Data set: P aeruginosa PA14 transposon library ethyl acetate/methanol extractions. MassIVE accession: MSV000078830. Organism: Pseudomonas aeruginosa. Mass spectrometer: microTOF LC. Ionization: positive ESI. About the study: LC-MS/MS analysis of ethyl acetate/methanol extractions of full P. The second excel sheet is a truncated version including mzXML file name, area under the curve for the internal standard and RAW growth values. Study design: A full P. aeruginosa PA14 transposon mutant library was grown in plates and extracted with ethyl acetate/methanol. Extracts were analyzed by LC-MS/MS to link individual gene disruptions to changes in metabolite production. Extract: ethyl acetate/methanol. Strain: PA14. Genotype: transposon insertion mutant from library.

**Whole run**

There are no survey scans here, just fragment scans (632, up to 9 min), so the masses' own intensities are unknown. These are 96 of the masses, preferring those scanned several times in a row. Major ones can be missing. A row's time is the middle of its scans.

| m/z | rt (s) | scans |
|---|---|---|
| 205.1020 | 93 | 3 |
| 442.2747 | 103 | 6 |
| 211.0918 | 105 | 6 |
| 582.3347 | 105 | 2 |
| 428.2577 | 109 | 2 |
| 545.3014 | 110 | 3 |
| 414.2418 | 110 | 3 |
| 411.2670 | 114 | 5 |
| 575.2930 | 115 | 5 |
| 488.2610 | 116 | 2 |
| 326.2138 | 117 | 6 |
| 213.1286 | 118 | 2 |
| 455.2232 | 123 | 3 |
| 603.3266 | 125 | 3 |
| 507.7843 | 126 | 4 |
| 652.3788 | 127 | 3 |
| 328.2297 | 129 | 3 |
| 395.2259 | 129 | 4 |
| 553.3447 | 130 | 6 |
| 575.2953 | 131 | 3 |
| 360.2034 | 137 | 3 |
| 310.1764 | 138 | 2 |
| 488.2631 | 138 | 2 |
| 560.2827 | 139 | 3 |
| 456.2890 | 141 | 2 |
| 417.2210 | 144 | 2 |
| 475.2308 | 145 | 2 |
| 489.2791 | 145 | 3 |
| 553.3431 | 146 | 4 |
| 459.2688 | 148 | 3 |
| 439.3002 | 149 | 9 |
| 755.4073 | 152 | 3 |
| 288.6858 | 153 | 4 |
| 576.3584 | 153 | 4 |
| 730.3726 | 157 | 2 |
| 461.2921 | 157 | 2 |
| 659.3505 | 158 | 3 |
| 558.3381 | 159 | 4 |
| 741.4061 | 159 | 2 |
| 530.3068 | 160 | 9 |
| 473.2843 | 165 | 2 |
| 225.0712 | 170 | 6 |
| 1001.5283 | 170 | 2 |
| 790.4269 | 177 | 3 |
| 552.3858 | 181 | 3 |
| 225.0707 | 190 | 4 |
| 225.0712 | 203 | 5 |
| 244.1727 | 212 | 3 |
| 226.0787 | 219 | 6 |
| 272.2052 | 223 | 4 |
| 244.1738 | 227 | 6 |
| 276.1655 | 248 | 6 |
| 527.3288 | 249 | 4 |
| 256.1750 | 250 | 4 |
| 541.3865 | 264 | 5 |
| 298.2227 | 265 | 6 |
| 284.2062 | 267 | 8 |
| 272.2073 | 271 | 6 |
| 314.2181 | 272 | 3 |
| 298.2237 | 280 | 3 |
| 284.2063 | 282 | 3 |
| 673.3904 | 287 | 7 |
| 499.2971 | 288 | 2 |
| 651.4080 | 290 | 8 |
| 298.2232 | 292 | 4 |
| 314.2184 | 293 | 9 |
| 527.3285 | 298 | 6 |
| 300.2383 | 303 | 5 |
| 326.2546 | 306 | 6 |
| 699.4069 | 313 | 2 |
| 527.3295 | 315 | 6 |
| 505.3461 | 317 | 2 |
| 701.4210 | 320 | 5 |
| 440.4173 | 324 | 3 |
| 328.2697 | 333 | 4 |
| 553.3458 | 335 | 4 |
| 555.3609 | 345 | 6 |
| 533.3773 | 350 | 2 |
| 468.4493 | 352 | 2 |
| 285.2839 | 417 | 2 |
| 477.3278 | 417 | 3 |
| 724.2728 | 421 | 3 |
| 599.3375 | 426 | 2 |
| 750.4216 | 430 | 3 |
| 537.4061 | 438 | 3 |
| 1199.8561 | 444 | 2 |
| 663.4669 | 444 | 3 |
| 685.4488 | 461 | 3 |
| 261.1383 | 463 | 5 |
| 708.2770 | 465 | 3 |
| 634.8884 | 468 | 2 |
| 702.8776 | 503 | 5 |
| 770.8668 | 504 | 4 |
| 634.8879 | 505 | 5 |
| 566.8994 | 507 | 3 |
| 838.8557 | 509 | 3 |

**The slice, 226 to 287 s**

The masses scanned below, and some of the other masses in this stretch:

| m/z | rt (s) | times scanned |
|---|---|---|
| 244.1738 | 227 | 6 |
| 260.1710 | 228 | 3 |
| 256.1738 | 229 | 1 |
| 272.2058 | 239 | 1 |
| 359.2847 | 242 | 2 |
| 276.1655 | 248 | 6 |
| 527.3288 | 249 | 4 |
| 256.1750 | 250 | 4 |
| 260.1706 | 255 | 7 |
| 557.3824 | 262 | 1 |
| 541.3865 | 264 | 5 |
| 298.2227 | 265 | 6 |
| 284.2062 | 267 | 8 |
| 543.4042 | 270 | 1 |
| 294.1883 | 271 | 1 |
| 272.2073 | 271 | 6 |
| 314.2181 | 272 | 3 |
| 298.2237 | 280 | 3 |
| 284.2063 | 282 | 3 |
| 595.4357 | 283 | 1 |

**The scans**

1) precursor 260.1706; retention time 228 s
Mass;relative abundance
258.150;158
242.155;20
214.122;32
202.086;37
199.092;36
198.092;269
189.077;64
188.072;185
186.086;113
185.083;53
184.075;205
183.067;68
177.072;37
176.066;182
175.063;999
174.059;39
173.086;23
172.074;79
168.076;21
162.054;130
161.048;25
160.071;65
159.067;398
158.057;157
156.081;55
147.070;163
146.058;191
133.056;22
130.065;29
Likely calcium adduct ion: CaC15H26N+. (p = 0.53)

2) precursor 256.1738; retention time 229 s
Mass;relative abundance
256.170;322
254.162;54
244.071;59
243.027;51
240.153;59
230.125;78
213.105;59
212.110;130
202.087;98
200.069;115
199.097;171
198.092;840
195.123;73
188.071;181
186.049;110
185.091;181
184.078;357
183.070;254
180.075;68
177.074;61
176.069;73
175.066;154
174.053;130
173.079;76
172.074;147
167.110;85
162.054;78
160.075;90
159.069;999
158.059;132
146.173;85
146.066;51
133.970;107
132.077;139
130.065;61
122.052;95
Best ion formula, uncertain: C17H22NO+. (p = 0.80).
Peak assignments: m/z 130.065 C9H8N+; m/z 158.059 C10H8NO+ (C7H14 lost); m/z 172.074 C11H10NO+ (C6H12 lost); m/z 198.092 C13H12NO+ (C4H10 lost); m/z 256.170 C17H22NO+ (precursor)

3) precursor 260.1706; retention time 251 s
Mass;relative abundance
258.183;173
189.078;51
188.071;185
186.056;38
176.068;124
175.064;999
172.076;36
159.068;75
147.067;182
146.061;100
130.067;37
Likely calcium adduct ion: CaC15H26N+. A better scan would help confirm this. (p = 0.78)

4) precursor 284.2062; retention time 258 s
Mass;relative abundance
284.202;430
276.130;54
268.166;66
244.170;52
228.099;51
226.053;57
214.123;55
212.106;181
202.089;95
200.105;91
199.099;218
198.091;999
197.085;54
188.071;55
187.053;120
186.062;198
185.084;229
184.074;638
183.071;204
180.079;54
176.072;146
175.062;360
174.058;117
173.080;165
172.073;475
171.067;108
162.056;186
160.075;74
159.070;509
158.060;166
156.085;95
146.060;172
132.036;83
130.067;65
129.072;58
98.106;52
Likely calcium adduct ion: CaC15H32O2+. A better scan would help confirm this. (p = 0.53)

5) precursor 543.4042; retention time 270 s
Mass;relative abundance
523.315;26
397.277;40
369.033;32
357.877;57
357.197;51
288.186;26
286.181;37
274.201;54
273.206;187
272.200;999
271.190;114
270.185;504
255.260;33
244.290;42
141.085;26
Best ion formula, uncertain: C36H51N2O2+. (p = 0.82).
Peak assignments: m/z 270.185 C18H24NO+; m/z 272.200 C18H26NO+; m/z 357.197 C24H25N2O+

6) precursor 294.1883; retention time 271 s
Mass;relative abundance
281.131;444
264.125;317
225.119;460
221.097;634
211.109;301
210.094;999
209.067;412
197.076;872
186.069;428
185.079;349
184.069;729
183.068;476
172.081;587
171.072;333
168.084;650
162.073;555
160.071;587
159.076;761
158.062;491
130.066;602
Best ion formula, uncertain: C20H24NO+. A better scan would help confirm this. Some main peaks are unassigned, so the spectrum may be mixed.

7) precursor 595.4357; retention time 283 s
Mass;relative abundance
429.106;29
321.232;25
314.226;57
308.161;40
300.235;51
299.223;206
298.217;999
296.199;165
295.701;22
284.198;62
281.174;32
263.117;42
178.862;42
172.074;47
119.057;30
Best ion formula, uncertain: C40H55N2O2+. (p = 0.81). Likely class: Quinolines and derivatives.
Peak assignments: m/z 172.074 C11H10NO+; m/z 263.117 C17H15N2O+; m/z 284.198 C19H26NO+; m/z 296.199 C20H26NO+; m/z 298.217 C20H28NO+; m/z 300.235 C20H30NO+

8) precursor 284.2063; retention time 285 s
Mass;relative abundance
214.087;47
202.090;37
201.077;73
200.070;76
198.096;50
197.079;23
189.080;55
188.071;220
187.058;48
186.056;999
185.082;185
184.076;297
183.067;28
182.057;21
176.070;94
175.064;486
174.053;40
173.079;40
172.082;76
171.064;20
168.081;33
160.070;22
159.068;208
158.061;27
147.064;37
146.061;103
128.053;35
Likely calcium adduct ion: CaC15H32O2+. A better scan would help confirm this. (p = 0.74)

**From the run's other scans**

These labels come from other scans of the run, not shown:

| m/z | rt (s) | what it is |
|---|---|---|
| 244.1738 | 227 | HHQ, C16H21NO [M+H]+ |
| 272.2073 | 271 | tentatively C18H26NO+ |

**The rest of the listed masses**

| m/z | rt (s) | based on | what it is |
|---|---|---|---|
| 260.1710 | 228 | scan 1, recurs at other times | probably a calcium adduct ion (perhaps background, or a peak's tail) |
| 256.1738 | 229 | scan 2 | tentatively C17H22NO+ |
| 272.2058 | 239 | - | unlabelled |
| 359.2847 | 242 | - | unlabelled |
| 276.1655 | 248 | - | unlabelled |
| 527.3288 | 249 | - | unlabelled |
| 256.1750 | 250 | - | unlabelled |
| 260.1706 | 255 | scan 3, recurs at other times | probably a calcium adduct ion (perhaps background, or a peak's tail) |
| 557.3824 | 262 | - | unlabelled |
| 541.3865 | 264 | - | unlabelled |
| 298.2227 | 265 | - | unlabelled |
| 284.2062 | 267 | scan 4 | probably a calcium adduct ion |
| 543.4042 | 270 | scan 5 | tentatively C36H51N2O2+ |
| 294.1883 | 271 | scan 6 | tentatively C20H24NO+ (the spectrum may be mixed) |
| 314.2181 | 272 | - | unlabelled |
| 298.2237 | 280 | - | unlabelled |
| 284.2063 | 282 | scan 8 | probably a calcium adduct ion |
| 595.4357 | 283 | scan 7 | tentatively C40H55N2O2+ |